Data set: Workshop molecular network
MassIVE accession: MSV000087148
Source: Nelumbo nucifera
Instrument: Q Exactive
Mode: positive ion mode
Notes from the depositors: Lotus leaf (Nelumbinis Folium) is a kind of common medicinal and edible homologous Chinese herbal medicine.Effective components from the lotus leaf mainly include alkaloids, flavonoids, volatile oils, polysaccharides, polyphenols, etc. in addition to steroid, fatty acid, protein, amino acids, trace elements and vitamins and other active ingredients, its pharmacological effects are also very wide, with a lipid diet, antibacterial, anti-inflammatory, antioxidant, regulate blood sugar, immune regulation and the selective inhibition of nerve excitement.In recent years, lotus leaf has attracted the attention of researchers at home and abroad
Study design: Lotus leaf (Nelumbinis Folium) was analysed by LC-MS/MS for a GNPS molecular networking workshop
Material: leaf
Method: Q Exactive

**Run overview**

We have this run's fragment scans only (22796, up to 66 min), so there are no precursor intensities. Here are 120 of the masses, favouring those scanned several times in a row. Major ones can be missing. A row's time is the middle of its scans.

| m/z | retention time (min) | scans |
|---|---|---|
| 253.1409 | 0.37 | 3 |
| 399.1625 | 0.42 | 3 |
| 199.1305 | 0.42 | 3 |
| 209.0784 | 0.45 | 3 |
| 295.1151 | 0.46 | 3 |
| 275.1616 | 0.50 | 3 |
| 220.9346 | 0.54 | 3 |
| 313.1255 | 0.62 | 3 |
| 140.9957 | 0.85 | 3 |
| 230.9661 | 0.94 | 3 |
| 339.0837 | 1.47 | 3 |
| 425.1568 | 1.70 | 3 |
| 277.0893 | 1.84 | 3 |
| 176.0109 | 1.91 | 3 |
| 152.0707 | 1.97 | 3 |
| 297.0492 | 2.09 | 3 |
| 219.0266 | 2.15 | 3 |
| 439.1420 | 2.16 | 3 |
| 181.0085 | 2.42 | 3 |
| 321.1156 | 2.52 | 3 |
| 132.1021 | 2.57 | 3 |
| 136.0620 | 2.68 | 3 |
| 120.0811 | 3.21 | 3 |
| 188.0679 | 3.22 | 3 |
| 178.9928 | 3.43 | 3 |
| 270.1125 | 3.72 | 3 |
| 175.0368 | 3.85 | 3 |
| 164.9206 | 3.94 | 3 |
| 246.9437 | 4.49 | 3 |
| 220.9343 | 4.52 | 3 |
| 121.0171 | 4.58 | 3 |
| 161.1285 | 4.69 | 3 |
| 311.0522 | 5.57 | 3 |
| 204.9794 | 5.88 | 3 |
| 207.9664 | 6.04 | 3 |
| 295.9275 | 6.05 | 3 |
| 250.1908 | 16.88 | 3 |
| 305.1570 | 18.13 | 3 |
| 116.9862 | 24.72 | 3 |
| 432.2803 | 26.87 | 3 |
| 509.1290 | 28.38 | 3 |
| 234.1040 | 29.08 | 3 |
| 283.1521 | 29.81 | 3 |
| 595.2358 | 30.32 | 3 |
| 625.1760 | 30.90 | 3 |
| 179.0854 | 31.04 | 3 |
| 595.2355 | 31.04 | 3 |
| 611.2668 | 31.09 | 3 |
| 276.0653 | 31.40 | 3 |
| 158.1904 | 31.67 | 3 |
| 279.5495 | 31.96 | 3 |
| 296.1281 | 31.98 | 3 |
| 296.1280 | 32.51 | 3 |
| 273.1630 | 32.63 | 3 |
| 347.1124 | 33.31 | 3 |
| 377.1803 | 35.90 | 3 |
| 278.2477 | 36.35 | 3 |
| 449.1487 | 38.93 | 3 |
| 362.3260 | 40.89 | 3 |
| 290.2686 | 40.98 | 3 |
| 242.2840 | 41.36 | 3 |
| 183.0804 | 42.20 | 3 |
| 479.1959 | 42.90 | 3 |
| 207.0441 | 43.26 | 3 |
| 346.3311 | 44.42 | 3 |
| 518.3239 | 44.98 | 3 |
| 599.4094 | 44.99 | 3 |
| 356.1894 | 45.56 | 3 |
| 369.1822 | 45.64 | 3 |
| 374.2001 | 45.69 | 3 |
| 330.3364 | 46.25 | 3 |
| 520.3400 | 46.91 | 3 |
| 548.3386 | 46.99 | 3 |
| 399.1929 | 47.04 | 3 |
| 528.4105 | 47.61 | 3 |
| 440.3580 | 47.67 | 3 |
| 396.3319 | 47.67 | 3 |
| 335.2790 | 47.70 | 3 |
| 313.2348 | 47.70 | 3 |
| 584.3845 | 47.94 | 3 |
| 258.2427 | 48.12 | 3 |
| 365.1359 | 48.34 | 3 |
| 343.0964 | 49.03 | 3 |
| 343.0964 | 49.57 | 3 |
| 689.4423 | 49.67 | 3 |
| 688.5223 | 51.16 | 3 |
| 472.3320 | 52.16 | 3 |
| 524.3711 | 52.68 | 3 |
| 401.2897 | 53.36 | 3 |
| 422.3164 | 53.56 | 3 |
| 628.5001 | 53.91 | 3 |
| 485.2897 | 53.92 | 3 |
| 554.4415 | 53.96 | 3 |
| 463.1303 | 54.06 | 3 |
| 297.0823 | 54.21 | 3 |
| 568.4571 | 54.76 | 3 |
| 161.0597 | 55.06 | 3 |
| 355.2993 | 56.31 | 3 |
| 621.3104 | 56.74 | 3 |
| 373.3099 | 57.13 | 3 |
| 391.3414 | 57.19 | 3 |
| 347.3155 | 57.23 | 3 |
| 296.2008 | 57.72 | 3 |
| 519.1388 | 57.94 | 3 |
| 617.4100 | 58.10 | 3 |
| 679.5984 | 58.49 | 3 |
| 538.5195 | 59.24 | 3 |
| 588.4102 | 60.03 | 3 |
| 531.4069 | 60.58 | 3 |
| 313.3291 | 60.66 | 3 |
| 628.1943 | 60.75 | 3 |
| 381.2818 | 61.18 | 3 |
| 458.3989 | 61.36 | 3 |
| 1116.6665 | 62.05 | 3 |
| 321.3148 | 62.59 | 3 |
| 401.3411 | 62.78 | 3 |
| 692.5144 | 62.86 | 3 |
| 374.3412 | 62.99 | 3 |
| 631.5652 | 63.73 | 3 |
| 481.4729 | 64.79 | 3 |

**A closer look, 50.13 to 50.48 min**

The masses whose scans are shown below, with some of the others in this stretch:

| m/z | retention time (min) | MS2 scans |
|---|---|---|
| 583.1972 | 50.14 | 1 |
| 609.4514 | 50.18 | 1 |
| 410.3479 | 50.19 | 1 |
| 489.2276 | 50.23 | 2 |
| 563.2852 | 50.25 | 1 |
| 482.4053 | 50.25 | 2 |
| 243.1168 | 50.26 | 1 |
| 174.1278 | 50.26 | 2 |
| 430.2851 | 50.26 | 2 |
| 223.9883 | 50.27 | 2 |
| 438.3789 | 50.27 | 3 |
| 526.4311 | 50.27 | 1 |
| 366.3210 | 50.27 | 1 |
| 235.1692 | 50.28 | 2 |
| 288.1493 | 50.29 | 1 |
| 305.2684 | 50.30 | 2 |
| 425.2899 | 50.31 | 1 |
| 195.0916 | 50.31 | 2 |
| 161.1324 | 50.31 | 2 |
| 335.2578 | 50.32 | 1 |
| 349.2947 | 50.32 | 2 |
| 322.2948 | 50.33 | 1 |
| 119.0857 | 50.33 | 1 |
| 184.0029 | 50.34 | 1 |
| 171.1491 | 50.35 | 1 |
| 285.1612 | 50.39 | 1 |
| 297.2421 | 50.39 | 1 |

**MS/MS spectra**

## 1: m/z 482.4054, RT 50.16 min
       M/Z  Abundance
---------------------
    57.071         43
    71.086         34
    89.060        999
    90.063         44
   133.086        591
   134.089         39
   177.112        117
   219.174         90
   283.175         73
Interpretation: Ion C25H56NO7+, likely [M+NH4]+ of C25H52O7; structure open.
Structure candidates for C25H52O7 [M+NH4]+, most likely first: CCCCCCCCCCCCCOCCOCCOCCOCCOCCOCCO 0.15; CCCCCCCCCCCC(C)OCCOCCOCCOCCOCCOCCO (in silico) 0.08; none of these 0.77
Peak formulas, by exact mass: m/z 57.071 C4H9+; m/z 219.174 C15H23O+; m/z 283.175 C12H27O7+

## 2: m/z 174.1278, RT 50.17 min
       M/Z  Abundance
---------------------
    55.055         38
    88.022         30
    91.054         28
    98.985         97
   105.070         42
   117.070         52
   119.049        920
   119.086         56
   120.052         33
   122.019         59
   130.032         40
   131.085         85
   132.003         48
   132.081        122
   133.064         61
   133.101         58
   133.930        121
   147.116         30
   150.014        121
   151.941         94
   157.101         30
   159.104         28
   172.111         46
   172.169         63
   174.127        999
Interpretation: Ion formula probably C12H16N+. Much of the strong signal is not assigned to this ion.

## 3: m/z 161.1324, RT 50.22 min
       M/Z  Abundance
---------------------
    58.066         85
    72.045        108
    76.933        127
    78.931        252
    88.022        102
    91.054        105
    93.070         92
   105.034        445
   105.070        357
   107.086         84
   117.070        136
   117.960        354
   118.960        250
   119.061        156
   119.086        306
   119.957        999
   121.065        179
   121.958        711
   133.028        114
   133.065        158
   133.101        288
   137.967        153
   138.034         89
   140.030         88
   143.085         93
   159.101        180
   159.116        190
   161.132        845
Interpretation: Ion formula probably C12H17+. May be an in-source fragment. Much of the strong signal is not assigned to this ion.

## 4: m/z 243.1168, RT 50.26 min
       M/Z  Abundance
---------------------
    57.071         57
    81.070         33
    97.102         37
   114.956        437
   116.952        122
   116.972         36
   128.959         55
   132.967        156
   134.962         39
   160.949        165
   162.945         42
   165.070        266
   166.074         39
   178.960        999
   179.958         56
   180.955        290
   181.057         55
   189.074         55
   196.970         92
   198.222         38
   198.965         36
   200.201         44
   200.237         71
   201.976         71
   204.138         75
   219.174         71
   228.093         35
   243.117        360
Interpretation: Ion formula probably C19H15+. The call may need more than this one scan. Much of the strong signal is not assigned to this ion.

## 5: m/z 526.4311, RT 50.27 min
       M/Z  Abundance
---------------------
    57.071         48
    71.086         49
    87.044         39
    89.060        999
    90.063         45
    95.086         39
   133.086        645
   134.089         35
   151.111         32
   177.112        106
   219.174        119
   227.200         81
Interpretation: Ion formula probably C27H60NO8+.
Structure candidates for C27H56O8 [M+NH4]+, most likely first: CCCCCCCCCCCCCOCCOCCOCCOCCOCCOCCOCCO 0.44; CC(C)CCCCCCCCCCOCCOCCOCCOCCOCCOCCOCCO 0.03; none of these 0.53
Peak formulas, by exact mass: m/z 57.071 C4H9+; m/z 71.086 C5H11+; m/z 219.174 C15H23O+; m/z 227.200 C14H27O2+

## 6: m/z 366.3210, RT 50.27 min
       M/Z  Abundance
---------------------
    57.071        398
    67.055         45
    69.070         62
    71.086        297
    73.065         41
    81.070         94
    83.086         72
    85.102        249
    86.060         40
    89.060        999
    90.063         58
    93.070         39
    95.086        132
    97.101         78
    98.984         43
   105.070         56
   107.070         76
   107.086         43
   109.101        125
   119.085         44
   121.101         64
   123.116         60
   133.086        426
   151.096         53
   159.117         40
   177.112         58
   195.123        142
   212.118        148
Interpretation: Ion C19H44NO5+, likely [M+NH4]+ of C19H40O5; structure open. Class: Organooxygen compounds.
Structure candidates for C19H40O5 [M+NH4]+, most likely first: 2-[2-[2-(2-undecoxyethoxy)ethoxy]ethoxy]ethanol, CCCCCCCCCCCOCCOCCOCCOCCO 0.50; 2-[2-[2-[2-(9-methyldecoxy)ethoxy]ethoxy]ethoxy]ethanol, CC(C)CCCCCCCCOCCOCCOCCOCCO 0.04; none of these 0.46
Peak formulas, by exact mass: m/z 57.071 C4H9+; m/z 67.055 C5H7+; m/z 69.070 C5H9+; m/z 71.086 C5H11+; m/z 73.065 C4H9O+; m/z 81.070 C6H9+; m/z 83.086 C6H11+; m/z 85.102 C6H13+; m/z 95.086 C7H11+; m/z 97.101 C7H13+; m/z 105.070 C8H9+; m/z 107.070 C4H11O3+; m/z 107.086 C8H11+; m/z 109.101 C8H13+; m/z 119.085 C9H11+; m/z 121.101 C9H13+; m/z 123.116 C9H15+; m/z 151.096 C6H15O4+; m/z 159.117 C12H15+; m/z 195.123 C8H19O5+

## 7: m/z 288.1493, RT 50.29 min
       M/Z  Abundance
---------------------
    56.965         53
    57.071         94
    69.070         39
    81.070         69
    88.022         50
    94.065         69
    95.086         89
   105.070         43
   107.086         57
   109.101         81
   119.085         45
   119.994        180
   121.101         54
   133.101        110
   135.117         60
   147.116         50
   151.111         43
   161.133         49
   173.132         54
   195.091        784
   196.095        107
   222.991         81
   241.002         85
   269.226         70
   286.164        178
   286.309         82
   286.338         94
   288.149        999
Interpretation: [M+H]+ of C19H17N3; a weak lead is Triphenylguanidine, c1ccc(N=C(Nc2ccccc2)Nc2ccccc2)cc1 or something close to it.
Structure candidates for C19H17N3 [M+H]+, most likely first: Triphenylguanidine, c1ccc(N=C(Nc2ccccc2)Nc2ccccc2)cc1 0.12; C.I. Basic Red 9, N=C1C=CC(=C(c2ccc(N)cc2)c2ccc(N)cc2)C=C1 0.06; none of these 0.82
Peak formulas, by exact mass: m/z 57.071 C4H9+; m/z 69.070 C5H9+; m/z 81.070 C6H9+; m/z 94.065 C6H8N+; m/z 95.086 C7H11+; m/z 105.070 C8H9+; m/z 107.086 C8H11+; m/z 119.085 C9H11+; m/z 121.101 C9H13+; m/z 133.101 C10H13+; m/z 195.091 C13H11N2+ (C6H7N lost); m/z 288.149 precursor

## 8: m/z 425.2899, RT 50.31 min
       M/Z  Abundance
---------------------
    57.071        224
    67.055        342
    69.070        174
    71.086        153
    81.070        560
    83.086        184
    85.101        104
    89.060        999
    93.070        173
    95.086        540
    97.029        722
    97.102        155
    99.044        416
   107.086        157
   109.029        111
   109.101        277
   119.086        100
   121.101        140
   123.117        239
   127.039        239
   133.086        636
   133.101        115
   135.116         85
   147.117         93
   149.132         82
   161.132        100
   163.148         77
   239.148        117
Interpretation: Ion formula probably C24H41O6+.
Peak formulas, by exact mass: m/z 57.071 C4H9+; m/z 67.055 C5H7+; m/z 69.070 C5H9+; m/z 71.086 C5H11+; m/z 81.070 C6H9+; m/z 83.086 C6H11+; m/z 85.101 C6H13+; m/z 93.070 C7H9+; m/z 95.086 C7H11+; m/z 97.029 C5H5O2+; m/z 97.102 C7H13+; m/z 99.044 C5H7O2+; m/z 107.086 C8H11+; m/z 109.029 C6H5O2+; m/z 109.101 C8H13+; m/z 119.086 C9H11+; m/z 121.101 C9H13+; m/z 123.117 C9H15+; m/z 127.039 C6H7O3+; m/z 133.101 C10H13+; m/z 135.116 C10H15+; m/z 147.117 C11H15+; m/z 149.132 C11H17+; m/z 161.132 C12H17+; m/z 163.148 C12H19+; m/z 239.148 C10H23O6+

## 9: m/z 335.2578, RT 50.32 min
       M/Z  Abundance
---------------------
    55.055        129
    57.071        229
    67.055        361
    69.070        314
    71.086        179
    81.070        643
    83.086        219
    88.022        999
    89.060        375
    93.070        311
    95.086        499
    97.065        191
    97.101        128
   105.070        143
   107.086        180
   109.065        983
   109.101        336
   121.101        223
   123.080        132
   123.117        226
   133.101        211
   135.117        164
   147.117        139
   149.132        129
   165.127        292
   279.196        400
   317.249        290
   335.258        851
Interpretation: Ion formula C21H35O3+; adduct and structure open.
Peak formulas, by exact mass: m/z 55.055 C4H7+; m/z 57.071 C4H9+; m/z 67.055 C5H7+; m/z 69.070 C5H9+; m/z 71.086 C5H11+; m/z 81.070 C6H9+; m/z 83.086 C6H11+; m/z 93.070 C7H9+; m/z 95.086 C7H11+; m/z 97.065 C6H9O+; m/z 97.101 C7H13+; m/z 105.070 C8H9+; m/z 107.086 C8H11+; m/z 109.065 C7H9O+; m/z 109.101 C8H13+; m/z 121.101 C9H13+; m/z 123.080 C8H11O+; m/z 123.117 C9H15+; m/z 133.101 C10H13+; m/z 135.117 C10H15+; m/z 147.117 C11H15+; m/z 149.132 C11H17+; m/z 165.127 C11H17O+; m/z 279.196 C17H27O3+ (C4H8 lost); m/z 317.249 C21H33O2+ (H2O lost); m/z 335.258 precursor

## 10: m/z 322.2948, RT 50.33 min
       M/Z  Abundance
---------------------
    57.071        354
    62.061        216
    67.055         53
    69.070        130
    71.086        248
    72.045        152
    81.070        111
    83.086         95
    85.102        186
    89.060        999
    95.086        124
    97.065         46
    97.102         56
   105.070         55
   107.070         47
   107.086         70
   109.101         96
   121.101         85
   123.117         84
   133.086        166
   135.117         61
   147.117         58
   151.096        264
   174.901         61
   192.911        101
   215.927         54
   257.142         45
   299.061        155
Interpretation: Ion formula probably C17H40NO4+. This ion alone may not settle the call.
Peak formulas, by exact mass: m/z 57.071 C4H9+; m/z 67.055 C5H7+; m/z 69.070 C5H9+; m/z 71.086 C5H11+; m/z 81.070 C6H9+; m/z 83.086 C6H11+; m/z 85.102 C6H13+; m/z 95.086 C7H11+; m/z 97.065 C6H9O+; m/z 97.102 C7H13+; m/z 105.070 C8H9+; m/z 107.070 C4H11O3+; m/z 107.086 C8H11+; m/z 109.101 C8H13+; m/z 121.101 C9H13+; m/z 123.117 C9H15+; m/z 135.117 C10H15+; m/z 147.117 C11H15+; m/z 151.096 C6H15O4+

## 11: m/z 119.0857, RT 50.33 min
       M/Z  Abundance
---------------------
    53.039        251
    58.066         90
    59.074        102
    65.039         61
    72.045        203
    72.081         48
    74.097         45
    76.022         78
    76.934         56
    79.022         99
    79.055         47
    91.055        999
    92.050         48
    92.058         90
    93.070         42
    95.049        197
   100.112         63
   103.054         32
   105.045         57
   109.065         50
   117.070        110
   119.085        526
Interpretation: Ion formula probably C9H11+. May be an in-source fragment.
Peak formulas, by exact mass: m/z 53.039 C4H5+ (C5H6 lost); m/z 65.039 C5H5+ (C4H6 lost); m/z 79.055 C6H7+ (C3H4 lost); m/z 91.055 C7H7+ (C2H4 lost); m/z 93.070 C7H9+ (C2H2 lost); m/z 119.085 precursor

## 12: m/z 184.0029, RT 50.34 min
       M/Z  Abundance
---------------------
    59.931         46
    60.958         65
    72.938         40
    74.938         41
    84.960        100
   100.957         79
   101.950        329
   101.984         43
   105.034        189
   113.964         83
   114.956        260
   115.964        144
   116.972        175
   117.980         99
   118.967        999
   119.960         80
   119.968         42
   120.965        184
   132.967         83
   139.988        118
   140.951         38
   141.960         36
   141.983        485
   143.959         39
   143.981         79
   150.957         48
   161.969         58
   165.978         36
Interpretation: Likely inorganic or metal-containing ion.

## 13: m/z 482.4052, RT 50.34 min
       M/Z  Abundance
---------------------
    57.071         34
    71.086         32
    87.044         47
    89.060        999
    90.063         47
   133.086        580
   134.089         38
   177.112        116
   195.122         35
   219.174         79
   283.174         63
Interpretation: Ion C25H56NO7+, likely [M+NH4]+ of C25H52O7; structure open.
Structure candidates for C25H52O7 [M+NH4]+, most likely first: CCCCCCCCCCCCCOCCOCCOCCOCCOCCOCCO 0.15; CCCCCCCCCCCC(C)OCCOCCOCCOCCOCCOCCO (in silico) 0.08; none of these 0.77
Peak formulas, by exact mass: m/z 87.044 C4H7O2+; m/z 219.174 C15H23O+; m/z 283.174 C12H27O7+

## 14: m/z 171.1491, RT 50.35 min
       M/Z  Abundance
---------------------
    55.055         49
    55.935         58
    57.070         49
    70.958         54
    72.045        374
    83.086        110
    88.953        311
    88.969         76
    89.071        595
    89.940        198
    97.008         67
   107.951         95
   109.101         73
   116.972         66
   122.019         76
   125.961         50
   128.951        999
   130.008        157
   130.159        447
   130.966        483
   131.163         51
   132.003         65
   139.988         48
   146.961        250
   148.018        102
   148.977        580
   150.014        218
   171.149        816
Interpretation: Ion formula probably C9H19N2O+. Much of the strong signal is not assigned to this ion.

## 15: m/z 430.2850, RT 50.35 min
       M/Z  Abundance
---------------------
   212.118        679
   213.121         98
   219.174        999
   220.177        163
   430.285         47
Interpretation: Ion formula probably C28H36N3O+.
Structure candidates for C28H35N3O [M+H]+, most likely first: CC(C)(C)c1cc(CNC(=Nc2ccccc2)Nc2ccccc2)cc(C(C)(C)C)c1O (in silico) 0.13; none of these 0.87
Peak formulas, by exact mass: m/z 212.118 C13H14N3+; m/z 219.174 C15H23O+; m/z 430.285 precursor

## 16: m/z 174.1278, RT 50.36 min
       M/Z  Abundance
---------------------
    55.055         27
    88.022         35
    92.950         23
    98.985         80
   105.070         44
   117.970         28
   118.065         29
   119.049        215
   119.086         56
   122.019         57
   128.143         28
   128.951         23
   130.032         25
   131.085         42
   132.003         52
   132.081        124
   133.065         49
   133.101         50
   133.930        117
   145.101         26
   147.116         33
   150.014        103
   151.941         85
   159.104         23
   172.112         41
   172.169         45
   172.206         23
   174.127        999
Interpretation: Ion formula probably C12H16N+.

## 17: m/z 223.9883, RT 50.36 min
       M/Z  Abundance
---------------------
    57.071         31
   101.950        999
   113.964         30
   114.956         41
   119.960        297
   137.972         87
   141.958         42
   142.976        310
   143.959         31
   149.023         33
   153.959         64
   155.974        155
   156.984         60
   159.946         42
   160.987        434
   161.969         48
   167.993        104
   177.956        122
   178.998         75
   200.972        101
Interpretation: Likely inorganic or metal-containing ion.

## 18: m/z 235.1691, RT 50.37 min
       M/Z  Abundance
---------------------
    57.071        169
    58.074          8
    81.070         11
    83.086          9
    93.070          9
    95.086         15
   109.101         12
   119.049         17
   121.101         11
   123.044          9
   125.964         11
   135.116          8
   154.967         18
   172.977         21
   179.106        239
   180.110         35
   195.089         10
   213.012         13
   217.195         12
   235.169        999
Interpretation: [M+H]+ of C15H22O2; a weak lead is 3,5-Ditert-butyl-4-hydroxybenzaldehyde, CC(C)(C)c1cc(C=O)cc(C(C)(C)C)c1O or something close to it.
Structure candidates for C15H22O2 [M+H]+, most likely first: 3,5-Ditert-butyl-4-hydroxybenzaldehyde, CC(C)(C)c1cc(C=O)cc(C(C)(C)C)c1O 0.42; 3,5-Di-tert-butylsalicylaldehyde, CC(C)(C)c1cc(C=O)c(O)c(C(C)(C)C)c1 0.06; none of these 0.52
Peak formulas, by exact mass: m/z 57.071 C4H9+; m/z 81.070 C6H9+; m/z 95.086 C7H11+; m/z 109.101 C8H13+; m/z 119.049 C8H7O+; m/z 121.101 C9H13+; m/z 179.106 C11H15O2+ (C4H8 lost); m/z 235.169 precursor

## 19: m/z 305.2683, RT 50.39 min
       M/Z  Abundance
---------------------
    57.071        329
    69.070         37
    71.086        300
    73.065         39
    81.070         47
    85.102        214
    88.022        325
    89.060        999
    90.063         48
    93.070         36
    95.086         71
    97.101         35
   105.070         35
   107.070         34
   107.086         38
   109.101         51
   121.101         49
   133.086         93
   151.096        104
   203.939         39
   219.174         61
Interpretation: [M+H]+ of C17H36O4; a weak lead is 2-[2-(2-undecoxyethoxy)ethoxy]ethanol, CCCCCCCCCCCOCCOCCOCCO or something close to it.
Peak formulas, by exact mass: m/z 57.071 C4H9+; m/z 71.086 C5H11+; m/z 81.070 C6H9+; m/z 85.102 C6H13+; m/z 95.086 C7H11+; m/z 109.101 C8H13+; m/z 121.101 C9H13+; m/z 151.096 C6H15O4+

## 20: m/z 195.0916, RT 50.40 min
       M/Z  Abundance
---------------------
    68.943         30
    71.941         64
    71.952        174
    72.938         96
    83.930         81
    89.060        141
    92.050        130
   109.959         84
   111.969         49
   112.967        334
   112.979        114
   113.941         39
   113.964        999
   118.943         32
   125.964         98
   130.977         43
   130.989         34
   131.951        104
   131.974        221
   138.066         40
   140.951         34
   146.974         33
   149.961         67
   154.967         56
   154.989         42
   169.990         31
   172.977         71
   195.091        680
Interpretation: Likely inorganic or metal-containing ion.

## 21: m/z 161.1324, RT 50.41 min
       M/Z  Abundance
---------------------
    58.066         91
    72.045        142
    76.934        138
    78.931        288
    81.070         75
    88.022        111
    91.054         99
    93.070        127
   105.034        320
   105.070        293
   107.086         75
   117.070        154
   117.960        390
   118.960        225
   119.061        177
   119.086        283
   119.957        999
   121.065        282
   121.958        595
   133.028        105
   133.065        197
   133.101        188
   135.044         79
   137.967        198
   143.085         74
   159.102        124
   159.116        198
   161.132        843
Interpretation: Ion formula probably C12H17+. May be an in-source fragment. Much of the strong signal is not assigned to this ion.

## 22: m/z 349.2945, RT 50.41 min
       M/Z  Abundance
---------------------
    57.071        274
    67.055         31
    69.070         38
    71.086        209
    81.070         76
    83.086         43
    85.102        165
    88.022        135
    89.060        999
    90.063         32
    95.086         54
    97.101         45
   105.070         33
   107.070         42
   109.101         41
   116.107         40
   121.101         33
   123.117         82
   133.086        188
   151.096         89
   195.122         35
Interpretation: Elutes with scan 6, and together they fit one molecule, C19H40O5, as [M+NH4]+ there and [M+H]+ here. [M+H]+ of C19H40O5; a weak lead is 2-[2-[2-(2-undecoxyethoxy)ethoxy]ethoxy]ethanol, CCCCCCCCCCCOCCOCCOCCOCCO or something close to it.
Structure candidates for C19H40O5 [M+H]+, most likely first: 2-[2-[2-(2-undecoxyethoxy)ethoxy]ethoxy]ethanol, CCCCCCCCCCCOCCOCCOCCOCCO 0.43; none of these 0.57
Peak formulas, by exact mass: m/z 57.071 C4H9+; m/z 71.086 C5H11+; m/z 81.070 C6H9+; m/z 83.086 C6H11+; m/z 85.102 C6H13+; m/z 95.086 C7H11+; m/z 97.101 C7H13+; m/z 107.070 C4H11O3+; m/z 109.101 C8H13+; m/z 123.117 C9H15+; m/z 151.096 C6H15O4+

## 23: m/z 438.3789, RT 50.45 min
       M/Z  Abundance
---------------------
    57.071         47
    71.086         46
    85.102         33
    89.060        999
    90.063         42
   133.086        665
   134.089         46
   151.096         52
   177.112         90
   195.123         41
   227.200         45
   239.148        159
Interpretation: Ion C23H52NO6+, likely [M+NH4]+ of C23H48O6; structure open. Class: Organooxygen compounds.
Structure candidates for C23H48O6 [M+NH4]+, most likely first: 2-[2-[2-[2-(2-tridecoxyethoxy)ethoxy]ethoxy]ethoxy]ethanol, CCCCCCCCCCCCCOCCOCCOCCOCCOCCO 0.13; CCCCCCCCCCCC(C)OCCOCCOCCOCCOCCO (in silico) 0.08; CCCCCCCC(CCCCC)OCCOCCOCCOCCOCCO 0.03; none of these 0.76
Peak formulas, by exact mass: m/z 57.071 C4H9+; m/z 71.086 C5H11+; m/z 151.096 C6H15O4+; m/z 195.123 C8H19O5+; m/z 239.148 C10H23O6+

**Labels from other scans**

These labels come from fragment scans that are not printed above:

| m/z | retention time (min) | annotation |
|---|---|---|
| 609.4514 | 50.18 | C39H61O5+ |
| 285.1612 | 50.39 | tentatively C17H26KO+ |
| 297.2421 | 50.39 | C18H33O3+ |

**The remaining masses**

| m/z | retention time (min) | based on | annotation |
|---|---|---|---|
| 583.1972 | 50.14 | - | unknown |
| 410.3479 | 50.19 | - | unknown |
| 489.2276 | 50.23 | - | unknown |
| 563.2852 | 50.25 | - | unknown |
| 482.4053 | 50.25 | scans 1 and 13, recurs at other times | probably C25H52O7 [M+NH4]+ (perhaps background, or a peak's tail) |
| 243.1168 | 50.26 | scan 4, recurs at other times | tentatively C19H15+ (the spectrum may be mixed) (perhaps background, or a peak's tail) |
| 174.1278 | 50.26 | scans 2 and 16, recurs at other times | tentatively C12H16N+ (the spectrum may be mixed) (perhaps background, or a peak's tail) |
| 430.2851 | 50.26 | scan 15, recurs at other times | tentatively C28H36N3O+ (perhaps background, or a peak's tail) |
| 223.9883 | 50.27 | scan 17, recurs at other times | probably an inorganic or metal-containing ion (perhaps background, or a peak's tail) |
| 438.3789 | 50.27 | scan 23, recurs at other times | probably C23H48O6 [M+NH4]+ (perhaps background, or a peak's tail) |
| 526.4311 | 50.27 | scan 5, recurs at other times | tentatively C27H60NO8+ (perhaps background, or a peak's tail) |
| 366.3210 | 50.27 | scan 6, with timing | probably [M+NH4]+ of the molecule that gives 349.2947 (C19H40O5), usually a lab contaminant |
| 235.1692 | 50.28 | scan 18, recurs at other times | tentatively 3,5-Ditert-butyl-4-hydroxybenzaldehyde or an isomer, C15H22O2 [M+H]+, usually a lab contaminant (perhaps background, or a peak's tail) |
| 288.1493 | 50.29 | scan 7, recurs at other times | tentatively Triphenylguanidine or an isomer, C19H17N3 [M+H]+, usually a lab contaminant (perhaps background, or a peak's tail) |
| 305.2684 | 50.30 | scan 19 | tentatively 2-[2-(2-undecoxyethoxy)ethoxy]ethanol or an isomer, C17H36O4 [M+H]+, usually a lab contaminant |
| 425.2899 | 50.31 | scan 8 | tentatively C24H41O6+ |
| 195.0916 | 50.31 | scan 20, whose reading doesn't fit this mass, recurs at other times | unknown (perhaps background, or a peak's tail) |
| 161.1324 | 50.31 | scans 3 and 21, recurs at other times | tentatively C12H17+ (the spectrum may be mixed) (perhaps background, or a peak's tail) |
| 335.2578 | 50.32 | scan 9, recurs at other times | C21H35O3+ (perhaps background, or a peak's tail) |
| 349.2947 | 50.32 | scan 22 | tentatively 2-[2-[2-(2-undecoxyethoxy)ethoxy]ethoxy]ethanol or an isomer, C19H40O5 [M+H]+, usually a lab contaminant |
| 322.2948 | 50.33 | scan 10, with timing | probably [M+NH4]+ of the molecule that gives 305.2684 (tentatively 2-[2-(2-undecoxyethoxy)ethoxy]ethanol or an isomer), usually a lab contaminant |
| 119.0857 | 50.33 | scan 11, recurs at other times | tentatively C9H11+ (perhaps background, or a peak's tail) |
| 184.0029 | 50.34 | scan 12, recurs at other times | probably an inorganic or metal-containing ion (perhaps background, or a peak's tail) |
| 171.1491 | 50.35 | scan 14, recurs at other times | tentatively C9H19N2O+ (the spectrum may be mixed) (perhaps background, or a peak's tail) |

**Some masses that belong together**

- At 50.30 min, 2 masses probably come from one molecule, tentatively 2-[2-(2-undecoxyethoxy)ethoxy]ethanol or an isomer (C17H36O4), usually a lab contaminant: 305.2684 [M+H]+ and 322.2948 [M+NH4]+.
- At 50.32 min, 2 masses probably come from one molecule, tentatively 2-[2-[2-(2-undecoxyethoxy)ethoxy]ethoxy]ethanol or an isomer (C19H40O5), usually a lab contaminant: 349.2947 [M+H]+ and 366.3210 [M+NH4]+.